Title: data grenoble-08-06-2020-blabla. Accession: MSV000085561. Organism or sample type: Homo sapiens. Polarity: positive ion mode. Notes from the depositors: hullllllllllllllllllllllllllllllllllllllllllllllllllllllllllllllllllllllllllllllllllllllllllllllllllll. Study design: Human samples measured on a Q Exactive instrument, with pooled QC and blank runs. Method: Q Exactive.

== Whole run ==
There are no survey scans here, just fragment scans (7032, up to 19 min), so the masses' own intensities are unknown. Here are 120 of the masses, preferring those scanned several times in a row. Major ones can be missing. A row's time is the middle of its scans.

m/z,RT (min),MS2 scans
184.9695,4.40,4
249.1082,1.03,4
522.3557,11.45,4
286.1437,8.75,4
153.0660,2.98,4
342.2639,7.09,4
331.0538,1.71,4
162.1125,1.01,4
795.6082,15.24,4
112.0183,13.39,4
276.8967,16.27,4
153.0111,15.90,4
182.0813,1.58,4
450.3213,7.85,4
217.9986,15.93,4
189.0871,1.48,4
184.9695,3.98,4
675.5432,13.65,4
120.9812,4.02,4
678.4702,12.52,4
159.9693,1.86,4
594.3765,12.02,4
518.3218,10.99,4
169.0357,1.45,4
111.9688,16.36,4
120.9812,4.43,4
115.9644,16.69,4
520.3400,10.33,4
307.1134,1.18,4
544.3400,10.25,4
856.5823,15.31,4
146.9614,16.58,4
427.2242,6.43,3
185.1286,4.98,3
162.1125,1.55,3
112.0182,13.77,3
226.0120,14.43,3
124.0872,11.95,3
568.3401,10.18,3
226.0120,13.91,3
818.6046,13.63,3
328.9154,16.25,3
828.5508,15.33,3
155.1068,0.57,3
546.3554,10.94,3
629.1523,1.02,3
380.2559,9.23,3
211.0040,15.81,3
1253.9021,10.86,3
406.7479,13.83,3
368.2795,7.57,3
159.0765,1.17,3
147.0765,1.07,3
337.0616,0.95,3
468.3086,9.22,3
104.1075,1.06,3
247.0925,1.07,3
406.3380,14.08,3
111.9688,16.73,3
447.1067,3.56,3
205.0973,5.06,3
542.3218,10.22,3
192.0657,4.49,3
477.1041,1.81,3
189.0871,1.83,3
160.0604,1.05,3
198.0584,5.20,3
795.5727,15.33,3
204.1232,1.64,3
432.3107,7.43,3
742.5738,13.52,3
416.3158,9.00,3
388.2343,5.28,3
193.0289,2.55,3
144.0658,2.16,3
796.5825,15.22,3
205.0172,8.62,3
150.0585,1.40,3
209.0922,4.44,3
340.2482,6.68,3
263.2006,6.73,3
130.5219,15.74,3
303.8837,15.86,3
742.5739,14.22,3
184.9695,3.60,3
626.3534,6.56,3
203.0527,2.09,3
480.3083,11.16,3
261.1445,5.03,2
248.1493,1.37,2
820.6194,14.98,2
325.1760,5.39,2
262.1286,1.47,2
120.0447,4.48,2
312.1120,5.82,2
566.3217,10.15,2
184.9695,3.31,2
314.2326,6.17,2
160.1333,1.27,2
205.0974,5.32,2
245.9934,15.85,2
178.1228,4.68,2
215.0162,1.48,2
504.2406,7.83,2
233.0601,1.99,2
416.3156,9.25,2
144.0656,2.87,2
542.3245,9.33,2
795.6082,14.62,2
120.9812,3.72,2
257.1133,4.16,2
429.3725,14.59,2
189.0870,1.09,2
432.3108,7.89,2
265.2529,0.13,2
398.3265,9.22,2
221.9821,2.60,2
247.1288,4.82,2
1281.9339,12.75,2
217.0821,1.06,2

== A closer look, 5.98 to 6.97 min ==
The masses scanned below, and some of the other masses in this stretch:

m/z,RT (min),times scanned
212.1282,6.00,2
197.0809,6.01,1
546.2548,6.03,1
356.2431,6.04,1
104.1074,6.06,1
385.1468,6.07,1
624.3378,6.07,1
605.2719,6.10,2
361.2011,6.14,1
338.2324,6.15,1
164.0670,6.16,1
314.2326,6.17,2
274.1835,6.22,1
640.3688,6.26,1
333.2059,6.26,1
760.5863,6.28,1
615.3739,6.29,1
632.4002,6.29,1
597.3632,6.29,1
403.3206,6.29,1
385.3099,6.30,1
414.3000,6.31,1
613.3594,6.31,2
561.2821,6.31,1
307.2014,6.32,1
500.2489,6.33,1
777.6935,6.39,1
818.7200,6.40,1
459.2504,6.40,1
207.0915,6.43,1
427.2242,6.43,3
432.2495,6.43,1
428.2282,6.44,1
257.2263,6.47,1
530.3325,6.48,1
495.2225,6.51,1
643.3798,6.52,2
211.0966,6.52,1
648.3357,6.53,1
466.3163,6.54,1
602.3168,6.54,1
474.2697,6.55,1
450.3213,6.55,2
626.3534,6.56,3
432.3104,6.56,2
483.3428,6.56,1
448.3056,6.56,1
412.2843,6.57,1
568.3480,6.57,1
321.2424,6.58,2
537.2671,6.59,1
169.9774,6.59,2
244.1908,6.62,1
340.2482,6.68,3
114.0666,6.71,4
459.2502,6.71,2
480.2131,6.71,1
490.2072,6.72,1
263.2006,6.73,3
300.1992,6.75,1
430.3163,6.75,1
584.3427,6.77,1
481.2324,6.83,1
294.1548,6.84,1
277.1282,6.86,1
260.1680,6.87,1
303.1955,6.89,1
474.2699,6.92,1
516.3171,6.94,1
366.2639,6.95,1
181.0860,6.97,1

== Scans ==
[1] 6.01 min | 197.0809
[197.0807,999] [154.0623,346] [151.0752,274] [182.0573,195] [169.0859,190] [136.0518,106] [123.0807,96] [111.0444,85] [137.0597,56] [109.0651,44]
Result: Ion C10H13O4+, likely [M+H]+ of C10H12O4; structure open.
Candidates for C10H12O4 [M+H]+, with the chance of each: 7% 2,6-dimethoxy-3,5-dimethylcyclohexa-2,5-diene-1,4-dione, COC1=C(C)C(=O)C(C)=C(OC)C1=O; 5% Aurantiogliocladin, COC1=C(OC)C(=O)C(C)=C(C)C1=O; 4% 4,5-dimethoxy-3,6-dimethylcyclohexa-3,5-diene-1,2-dione, COC1=C(C)C(=O)C(=O)C(C)=C1OC; 84% other
Peak assignments: 197.0807: C10H13O4+ precursor; 182.0573: C9H10O4+•; 169.0859: C9H13O3+ (loss of CO); 154.0623: C8H10O3+•; 151.0752: C9H11O2+ (loss of CH2O2); 137.0597: C8H9O2+ (loss of C2H4O2); 136.0518: C8H8O2+•; 123.0807: C8H11O+ (loss of C2H2O3); 111.0444: C6H7O2+ (loss of C4H6O2); 109.0651: C7H9O+ (loss of C3H4O3)

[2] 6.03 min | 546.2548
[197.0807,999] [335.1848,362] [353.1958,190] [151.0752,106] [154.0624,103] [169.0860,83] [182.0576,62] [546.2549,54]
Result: Ion C25H40NO12+, likely [M+NH4]+ of C25H36O12; structure open.
Peak assignments: 546.2549: C25H40NO12+ precursor; 197.0807: C10H13O4+; 169.0860: C9H13O3+; 154.0624: C8H10O3+•; 151.0752: C9H11O2+

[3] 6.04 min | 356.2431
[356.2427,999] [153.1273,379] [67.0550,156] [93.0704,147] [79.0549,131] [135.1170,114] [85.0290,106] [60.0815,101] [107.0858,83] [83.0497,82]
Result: Ion C19H34NO5+, likely [M+H]+ of C19H33NO5; structure open.
Peak assignments: 356.2427: C19H34NO5+ precursor; 153.1273: C10H17O+; 135.1170: C10H15+; 107.0858: C8H11+; 93.0704: C7H9+; 85.0290: C4H5O2+; 83.0497: C5H7O+; 79.0549: C6H7+; 67.0550: C5H7+; 60.0815: C3H10N+

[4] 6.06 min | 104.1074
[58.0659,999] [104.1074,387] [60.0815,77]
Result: Composition C5H14NO+; not identified further.
Peak assignments: 104.1074: C5H14NO+ precursor; 60.0815: C3H10N+ (loss of C2H4O); 58.0659: C3H8N+ (loss of C2H6O)

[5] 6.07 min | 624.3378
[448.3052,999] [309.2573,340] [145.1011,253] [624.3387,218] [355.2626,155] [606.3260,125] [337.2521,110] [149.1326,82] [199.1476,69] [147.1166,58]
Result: Composition C32H50NO11+; not identified further.
Peak assignments: 624.3387: C32H50NO11+ precursor; 149.1326: C11H17+; 147.1166: C11H15+; 145.1011: C11H13+

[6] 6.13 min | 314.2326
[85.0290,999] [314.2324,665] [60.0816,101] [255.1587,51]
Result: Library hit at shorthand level: CAR 10:1 | C17H32NO4 | [M]+. Double-bond position and branching are not determined.
Peak assignments: 314.2324: C17H32NO4+ precursor; 85.0290: C4H5O2+; 60.0816: C3H10N+

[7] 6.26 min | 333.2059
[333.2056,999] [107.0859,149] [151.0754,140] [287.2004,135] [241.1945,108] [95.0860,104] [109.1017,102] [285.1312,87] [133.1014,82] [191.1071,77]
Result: Ion C20H29O4+, likely [M+H]+ of C20H28O4; structure open.
Candidates for C20H28O4 [M+H]+, with the chance of each: 5% pinusolidic acid, C=C1CCC2C(C)(C(=O)O)CCCC2(C)C1CCC1=CCOC1=O; 4% C=C1C(=O)C2(O)CCC3C1(CCC1C(C)(C(=O)O)CCCC13C)C2; 4% C=C1C(=O)OC23CCC4C(C)(C(=O)O)CCCC4(C)C2CCC1C3; 3% CC1(C(=O)O)CCCC2(C)C1CCC1(C)C3=C(CCC12)COC3=O; 84% other
Peak assignments: 333.2056: C20H29O4+ precursor; 191.1071: C12H15O2+; 151.0754: C9H11O2+; 133.1014: C10H13+; 109.1017: C8H13+; 107.0859: C8H11+; 95.0860: C7H11+

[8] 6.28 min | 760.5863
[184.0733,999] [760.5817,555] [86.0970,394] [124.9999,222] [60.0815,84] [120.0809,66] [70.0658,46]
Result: Level 3: PC 34:1 | C42H82NO8P | [M+H]+.
Peak assignments: 760.5817: C42H83NO8P+ precursor; 184.0733: C5H15NO4P+; 124.9999: C2H6O4P+; 120.0809: C8H10N+; 86.0970: C5H12N+; 70.0658: C4H8N+; 60.0815: C3H10N+

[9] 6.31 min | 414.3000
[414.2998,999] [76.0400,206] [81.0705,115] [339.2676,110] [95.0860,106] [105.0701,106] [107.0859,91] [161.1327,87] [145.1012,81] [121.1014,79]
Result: C26H43NO5, seen as [M+H-2H2O]+. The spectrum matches Glycoursodeoxycholic acid, CC(CCC(=O)NCC(=O)O)C1CCC2C3C(O)CC4CC(O)CCC4(C)C3CCC12C (MSI level 2). The spectrum does not separate it from glycodeoxycholic acid (CC(CCC(=O)NCC(=O)O)C1CCC2C3CCC4CC(O)CCC4(C)C3CC(O)C12C).
Peak assignments: 414.2998: C26H40NO3+ precursor; 161.1327: C12H17+; 145.1012: C11H13+; 121.1014: C9H13+; 107.0859: C8H11+; 105.0701: C8H9+; 95.0860: C7H11+; 81.0705: C6H9+; 76.0400: C2H6NO2+

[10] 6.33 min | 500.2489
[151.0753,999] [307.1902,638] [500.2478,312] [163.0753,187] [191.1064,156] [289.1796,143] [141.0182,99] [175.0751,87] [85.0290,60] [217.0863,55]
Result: Ion C24H38NO10+, likely [M+NH4]+ of C24H34O10; structure open.
Peak assignments: 500.2478: C24H38NO10+ precursor; 217.0863: C13H13O3+; 191.1064: C12H15O2+; 175.0751: C11H11O2+; 163.0753: C10H11O2+; 151.0753: C9H11O2+; 141.0182: C6H5O4+; 85.0290: C4H5O2+

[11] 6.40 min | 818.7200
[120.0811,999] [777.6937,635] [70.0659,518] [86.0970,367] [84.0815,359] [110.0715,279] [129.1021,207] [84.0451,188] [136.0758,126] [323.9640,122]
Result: Composition C49H97NNaO6+; not identified further. Another ion of the same compound would help confirm this.
Peak assignments: 136.0758: C8H10NO+; 120.0811: C8H10N+; 86.0970: C5H12N+; 84.0815: C5H10N+; 84.0451: C4H6NO+; 70.0659: C4H8N+

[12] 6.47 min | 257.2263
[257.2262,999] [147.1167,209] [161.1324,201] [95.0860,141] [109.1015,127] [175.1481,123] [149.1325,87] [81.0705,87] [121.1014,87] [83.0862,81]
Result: Composition C19H29+; not identified further.
Candidates, with the chance of each: 17% Androstane-3,17-diol, CC12CCC3C(CCC4CC(O)CCC43C)C1CCC2O as [M+H-2H2O]+; 9% CC12CCCC1C1CC=C3CC(O)CCC3(C)C1CC2 as [M+H-H2O]+; 9% CC12CCCC=C1CCC1C2CCC2(C)C(O)CCC12 as [M+H-H2O]+; 65% other
Peak assignments: 257.2262: C19H29+ precursor; 175.1481: C13H19+ (loss of C6H10); 161.1324: C12H17+ (loss of C7H12); 149.1325: C11H17+; 147.1167: C11H15+; 121.1014: C9H13+; 109.1015: C8H13+; 95.0860: C7H11+; 83.0862: C6H11+; 81.0705: C6H9+

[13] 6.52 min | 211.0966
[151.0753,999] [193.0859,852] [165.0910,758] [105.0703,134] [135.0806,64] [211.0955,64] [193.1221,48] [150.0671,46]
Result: [M+H]+ of C11H14O4; a weak lead is 3-(3,5-dimethoxyphenyl)propanoic acid, COc1cc(CCC(=O)O)cc(OC)c1 or something close to it. Likely class: Phenylpropanoic acids.
Candidates for C11H14O4 [M+H]+, with the chance of each: 38% 3-(3,5-dimethoxyphenyl)propanoic acid, COc1cc(CCC(=O)O)cc(OC)c1; 62% other
Peak assignments: 211.0955: C11H15O4+ precursor; 193.0859: C11H13O3+ (loss of H2O); 165.0910: C10H13O2+ (loss of CH2O2); 151.0753: C9H11O2+ (loss of C2H4O2); 135.0806: C9H11O+ (loss of C2H4O3); 105.0703: C8H9+

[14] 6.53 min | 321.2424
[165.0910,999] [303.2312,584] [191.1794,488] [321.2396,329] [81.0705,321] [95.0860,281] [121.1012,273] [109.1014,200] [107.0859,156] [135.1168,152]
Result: Ion C20H33O3+, likely [M+H]+ of C20H32O3; structure open.
Peak assignments: 191.1794: C14H23+; 165.0910: C10H13O2+; 135.1168: C10H15+; 121.1012: C9H13+; 109.1014: C8H13+; 107.0859: C8H11+; 95.0860: C7H11+; 81.0705: C6H9+

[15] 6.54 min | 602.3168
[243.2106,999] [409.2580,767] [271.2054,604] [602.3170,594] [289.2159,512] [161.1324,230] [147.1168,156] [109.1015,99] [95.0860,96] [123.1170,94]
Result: Ion C29H48NO12+, likely [M+NH4]+ of C29H44O12; structure open.

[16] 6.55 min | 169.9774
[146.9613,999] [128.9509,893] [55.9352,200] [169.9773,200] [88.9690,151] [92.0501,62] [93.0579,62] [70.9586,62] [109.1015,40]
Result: Likely inorganic or metal-containing ion.

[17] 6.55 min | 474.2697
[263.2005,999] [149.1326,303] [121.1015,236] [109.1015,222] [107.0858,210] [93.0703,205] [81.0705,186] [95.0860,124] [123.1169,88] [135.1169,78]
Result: Ion C23H40NO9+, likely [M+NH4]+ of C23H36O9; structure open.
Peak assignments: 149.1326: C11H17+; 135.1169: C10H15+; 123.1169: C9H15+; 121.1015: C9H13+; 109.1015: C8H13+; 107.0858: C8H11+; 95.0860: C7H11+; 93.0703: C7H9+; 81.0705: C6H9+

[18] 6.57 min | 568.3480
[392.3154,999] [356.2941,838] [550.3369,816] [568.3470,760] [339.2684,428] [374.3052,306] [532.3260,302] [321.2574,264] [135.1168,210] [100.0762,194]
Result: Ion C30H50NO9+, likely [M+H]+ of C30H49NO9; structure open. Likely class: Steroids and steroid derivatives.
Peak assignments: 568.3470: C30H50NO9+ precursor; 339.2684: C24H35O+; 135.1168: C10H15+; 100.0762: C5H10NO+

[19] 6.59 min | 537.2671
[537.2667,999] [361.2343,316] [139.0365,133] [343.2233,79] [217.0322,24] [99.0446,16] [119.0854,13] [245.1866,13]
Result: Ion C26H42NaO10+, likely [M+Na]+ of C26H42O10; structure open.

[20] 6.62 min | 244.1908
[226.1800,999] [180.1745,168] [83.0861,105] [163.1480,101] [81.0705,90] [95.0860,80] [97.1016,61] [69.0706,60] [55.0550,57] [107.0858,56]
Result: Ion C13H26NO3+, likely [M+H]+ of C13H25NO3; structure open.

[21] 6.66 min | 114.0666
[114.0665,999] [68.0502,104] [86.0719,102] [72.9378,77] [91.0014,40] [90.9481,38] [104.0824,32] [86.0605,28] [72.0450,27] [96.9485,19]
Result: Composition C4H8N3O+; not identified further. A better scan would help confirm this.

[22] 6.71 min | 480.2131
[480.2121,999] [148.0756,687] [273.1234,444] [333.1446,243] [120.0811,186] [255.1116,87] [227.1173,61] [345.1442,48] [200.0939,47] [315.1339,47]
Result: Tentative composition C26H30N3O6+.
Peak assignments: 480.2121: C26H30N3O6+ precursor; 255.1116: C12H17NO5+•; 148.0756: C9H10NO+; 120.0811: C8H10N+

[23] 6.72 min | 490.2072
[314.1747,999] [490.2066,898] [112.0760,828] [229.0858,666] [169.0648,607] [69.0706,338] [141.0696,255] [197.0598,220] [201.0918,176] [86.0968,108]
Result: Ion C25H32NO9+, likely [M+H]+ of C25H31NO9; structure open. Likely class: Organooxygen compounds.
Candidates for C25H31NO9 [M+H]+, with the chance of each: 15% COc1cc(C=CC=CC=CC(=O)N2CCCCC2)ccc1OC1OC(C(=O)O)C(O)C(O)C1O (in silico); 85% other
Peak assignments: 490.2066: C25H32NO9+ precursor; 201.0918: C13H13O2+; 197.0598: C13H9O2+; 169.0648: C12H9O+; 141.0696: C11H9+; 112.0760: C6H10NO+; 86.0968: C5H12N+; 69.0706: C5H9+

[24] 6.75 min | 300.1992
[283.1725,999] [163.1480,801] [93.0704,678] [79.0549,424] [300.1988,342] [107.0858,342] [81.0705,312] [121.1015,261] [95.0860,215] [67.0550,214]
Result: Composition C16H30NO2S+; not identified further.
Peak assignments: 300.1988: C16H30NO2S+ precursor; 163.1480: C12H19+; 121.1015: C9H13+; 107.0858: C8H11+; 95.0860: C7H11+; 93.0704: C7H9+; 81.0705: C6H9+; 79.0549: C6H7+; 67.0550: C5H7+

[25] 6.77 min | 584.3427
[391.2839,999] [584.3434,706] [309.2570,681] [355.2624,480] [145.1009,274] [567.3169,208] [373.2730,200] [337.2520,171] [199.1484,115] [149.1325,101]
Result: Ion C30H50NO10+, likely [M+NH4]+ of C30H46O10; structure open.

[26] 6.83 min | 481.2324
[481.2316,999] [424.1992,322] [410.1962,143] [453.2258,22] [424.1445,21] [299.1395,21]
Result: Ion C26H30N6NaO2+, likely [M+Na]+ of C26H30N6O2; structure open. Another ion of the same compound would help confirm this.
Peak assignments: 481.2316: C26H30N6NaO2+ precursor; 424.1992: C23H25N6NaO+•; 410.1962: C23H25N5NaO+ (loss of C3H5NO)

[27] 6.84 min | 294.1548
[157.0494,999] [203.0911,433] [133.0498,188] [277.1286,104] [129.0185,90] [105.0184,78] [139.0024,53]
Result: Likely Triethyl citrate, CCOC(=O)CC(O)(CC(=O)OCC)C(=O)OCC (C12H20O7, [M+NH4]+).
Candidates for C12H20O7 [M+NH4]+, with the chance of each: 87% Triethyl citrate, CCOC(=O)CC(O)(CC(=O)OCC)C(=O)OCC; 13% other
Peak assignments: 277.1286: C12H21O7+ (loss of NH3); 157.0494: C7H9O4+; 133.0498: C5H9O4+; 129.0185: C5H5O4+; 105.0184: C3H5O4+

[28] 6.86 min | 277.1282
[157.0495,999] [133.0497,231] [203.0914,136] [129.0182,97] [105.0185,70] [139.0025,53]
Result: Comes out with scan 27, and the two masses fit one molecule, C12H20O7, as [M+NH4]+ there and [M+H]+ here. C12H20O7, seen as [M+H]+. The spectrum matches Triethyl citrate, O=C(CC(O)(CC(=O)OCC)C(=O)OCC)OCC (MSI level 2). A positional isomer or stereoisomer could give the same spectrum.
Peak assignments: 203.0914: C9H15O5+ (loss of C3H6O2); 157.0495: C7H9O4+; 133.0497: C5H9O4+; 129.0182: C5H5O4+; 105.0185: C3H5O4+

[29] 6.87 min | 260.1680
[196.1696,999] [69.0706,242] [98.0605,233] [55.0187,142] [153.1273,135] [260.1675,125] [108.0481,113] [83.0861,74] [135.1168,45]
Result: Ion C13H26NO2S+, likely [M+H]+ of C13H25NO2S; structure open.
Peak assignments: 260.1675: C13H26NO2S+ precursor; 196.1696: C12H22NO+ (loss of CH4OS); 153.1273: C10H17O+; 135.1168: C10H15+; 108.0481: C3H10NOS+; 98.0605: C5H8NO+; 83.0861: C6H11+; 69.0706: C5H9+; 55.0187: C3H3O+

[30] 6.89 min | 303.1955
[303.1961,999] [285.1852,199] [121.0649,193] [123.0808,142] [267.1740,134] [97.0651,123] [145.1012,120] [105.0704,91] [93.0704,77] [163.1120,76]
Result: Level 3: C19H26O3 | [M+H]+ | 4-Androsten-11beta-ol-3,17-dione or isomer | CC12CC(O)C3C(CCC4=CC(=O)CCC43C)C1CCC2=O Could also be Testololactone (CC12CCC3C(CC=C4CC(=O)CCC43C)C1CCC(=O)O2).
Peak assignments: 303.1961: C19H27O3+ precursor; 285.1852: C19H25O2+ (loss of H2O); 163.1120: C11H15O+; 145.1012: C11H13+; 123.0808: C8H11O+; 121.0649: C8H9O+; 105.0704: C8H9+; 97.0651: C6H9O+; 93.0704: C7H9+

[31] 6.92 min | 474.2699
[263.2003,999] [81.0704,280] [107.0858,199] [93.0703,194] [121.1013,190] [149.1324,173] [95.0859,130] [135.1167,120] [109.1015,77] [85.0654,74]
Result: Ion C23H40NO9+, likely [M+NH4]+ of C23H36O9; structure open.
Peak assignments: 149.1324: C11H17+; 135.1167: C10H15+; 121.1013: C9H13+; 109.1015: C8H13+; 107.0858: C8H11+; 95.0859: C7H11+; 93.0703: C7H9+; 85.0654: C5H9O+; 81.0704: C6H9+

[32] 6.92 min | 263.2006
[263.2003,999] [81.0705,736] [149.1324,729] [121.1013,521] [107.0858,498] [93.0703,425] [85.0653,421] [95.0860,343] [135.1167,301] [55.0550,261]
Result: Composition C17H27O2+; not identified further.
Peak assignments: 263.2003: C17H27O2+ precursor; 149.1324: C11H17+; 135.1167: C10H15+; 121.1013: C9H13+; 107.0858: C8H11+; 95.0860: C7H11+; 93.0703: C7H9+; 85.0653: C5H9O+; 81.0705: C6H9+; 55.0550: C4H7+

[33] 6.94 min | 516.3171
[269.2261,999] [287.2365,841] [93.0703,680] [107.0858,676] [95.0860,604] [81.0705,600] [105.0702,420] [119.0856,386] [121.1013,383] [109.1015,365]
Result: Ion C26H46NO9+, likely [M+NH4]+ of C26H42O9; structure open.
Peak assignments: 121.1013: C9H13+; 119.0856: C9H11+; 109.1015: C8H13+; 107.0858: C8H11+; 105.0702: C8H9+; 95.0860: C7H11+; 93.0703: C7H9+; 81.0705: C6H9+

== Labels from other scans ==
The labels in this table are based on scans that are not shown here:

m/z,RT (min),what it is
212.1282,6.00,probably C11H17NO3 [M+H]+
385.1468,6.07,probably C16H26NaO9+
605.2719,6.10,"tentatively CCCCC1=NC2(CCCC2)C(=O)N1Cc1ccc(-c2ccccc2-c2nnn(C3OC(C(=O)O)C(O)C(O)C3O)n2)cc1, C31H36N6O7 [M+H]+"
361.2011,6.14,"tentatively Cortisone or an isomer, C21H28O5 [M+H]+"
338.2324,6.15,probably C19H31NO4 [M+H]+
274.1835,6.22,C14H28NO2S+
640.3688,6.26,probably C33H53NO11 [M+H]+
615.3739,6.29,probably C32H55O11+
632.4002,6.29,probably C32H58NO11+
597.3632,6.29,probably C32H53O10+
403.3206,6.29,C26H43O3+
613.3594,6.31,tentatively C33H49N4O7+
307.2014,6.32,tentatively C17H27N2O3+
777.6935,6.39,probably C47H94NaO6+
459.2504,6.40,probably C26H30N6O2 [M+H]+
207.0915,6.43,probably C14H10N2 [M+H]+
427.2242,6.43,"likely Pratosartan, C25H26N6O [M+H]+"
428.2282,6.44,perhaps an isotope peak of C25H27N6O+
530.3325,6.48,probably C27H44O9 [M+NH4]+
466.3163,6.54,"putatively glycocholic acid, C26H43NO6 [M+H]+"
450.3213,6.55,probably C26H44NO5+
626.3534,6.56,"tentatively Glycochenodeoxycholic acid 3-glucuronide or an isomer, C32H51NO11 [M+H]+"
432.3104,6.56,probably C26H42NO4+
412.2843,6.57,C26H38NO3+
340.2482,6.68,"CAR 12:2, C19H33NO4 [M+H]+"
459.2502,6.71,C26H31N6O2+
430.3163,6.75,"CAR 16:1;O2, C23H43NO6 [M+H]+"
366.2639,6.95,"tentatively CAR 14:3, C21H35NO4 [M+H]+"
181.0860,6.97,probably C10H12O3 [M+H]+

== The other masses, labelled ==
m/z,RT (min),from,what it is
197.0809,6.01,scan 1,probably C10H12O4 [M+H]+
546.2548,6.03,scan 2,probably C25H36O12 [M+NH4]+
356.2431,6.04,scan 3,probably C19H33NO5 [M+H]+
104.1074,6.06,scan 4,C5H14NO+
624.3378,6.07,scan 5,C32H50NO11+
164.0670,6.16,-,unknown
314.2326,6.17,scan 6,"putatively CAR 10:1, C17H32NO4 [M]+"
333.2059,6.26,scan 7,probably C20H28O4 [M+H]+
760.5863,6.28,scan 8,"PC 34:1, C42H82NO8P [M+H]+"
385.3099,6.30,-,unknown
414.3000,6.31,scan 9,"putatively Glycoursodeoxycholic acid or an isomer, C26H43NO5 [M+H-2H2O]+"
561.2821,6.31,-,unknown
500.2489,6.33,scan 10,probably C24H34O10 [M+NH4]+
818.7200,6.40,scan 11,probably C49H97NNaO6+
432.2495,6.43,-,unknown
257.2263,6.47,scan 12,C19H29+
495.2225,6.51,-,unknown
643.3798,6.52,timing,probably [M+NH4]+ of the molecule that gives 626.3534 (tentatively Glycochenodeoxycholic acid 3-glucuronide or an isomer)
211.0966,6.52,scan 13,"tentatively 3-(3,5-dimethoxyphenyl)propanoic acid or an isomer, C11H14O4 [M+H]+"
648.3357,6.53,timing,probably [M+Na]+ of the molecule that gives 626.3534 (tentatively Glycochenodeoxycholic acid 3-glucuronide or an isomer)
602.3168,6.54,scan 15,probably C29H44O12 [M+NH4]+
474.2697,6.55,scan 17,probably C23H36O9 [M+NH4]+
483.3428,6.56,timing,probably [M+NH4]+ of the molecule that gives 466.3163 (putatively glycocholic acid)
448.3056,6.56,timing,probably [M+H-H2O]+ of the molecule that gives 466.3163 (putatively glycocholic acid)
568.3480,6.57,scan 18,probably C30H49NO9 [M+H]+
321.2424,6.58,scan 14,probably C20H32O3 [M+H]+
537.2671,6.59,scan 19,probably C26H42O10 [M+Na]+
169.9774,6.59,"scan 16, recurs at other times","probably an inorganic or metal-containing ion (perhaps background, or a peak's tail)"
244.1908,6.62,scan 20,probably C13H25NO3 [M+H]+
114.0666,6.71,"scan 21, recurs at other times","probably C4H8N3O+ (perhaps background, or a peak's tail)"
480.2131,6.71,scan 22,tentatively C26H30N3O6+
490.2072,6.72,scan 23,probably C25H31NO9 [M+H]+
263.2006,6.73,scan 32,C17H27O2+
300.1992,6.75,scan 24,C16H30NO2S+
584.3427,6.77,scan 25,probably C30H46O10 [M+NH4]+
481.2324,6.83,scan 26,probably C26H30N6O2 [M+Na]+
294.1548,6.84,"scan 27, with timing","probably [M+NH4]+ of the molecule that gives 277.1282 (putatively Triethyl citrate), usually a lab contaminant"
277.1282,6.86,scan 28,"putatively Triethyl citrate, C12H20O7 [M+H]+, usually a lab contaminant"
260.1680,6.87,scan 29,probably C13H25NO2S [M+H]+
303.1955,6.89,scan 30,"tentatively 4-Androsten-11beta-ol-3,17-dione or an isomer, C19H26O3 [M+H]+"
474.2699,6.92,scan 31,probably C23H36O9 [M+NH4]+
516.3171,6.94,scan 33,probably C26H42O9 [M+NH4]+

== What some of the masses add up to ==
- At 6.54 min, 3 masses probably come from one molecule, putatively glycocholic acid (C26H43NO6): 466.3163 [M+H]+, 483.3428 [M+NH4]+ and 448.3056 [M+H-H2O]+.
- At 6.56 min, 3 masses probably come from one molecule, tentatively Glycochenodeoxycholic acid 3-glucuronide or an isomer (C32H51NO11): 626.3534 [M+H]+, 648.3357 [M+Na]+ and 643.3798 [M+NH4]+.
- At 6.86 min, 2 masses probably come from one molecule, putatively Triethyl citrate (C12H20O7), usually a lab contaminant: 277.1282 [M+H]+ and 294.1548 [M+NH4]+.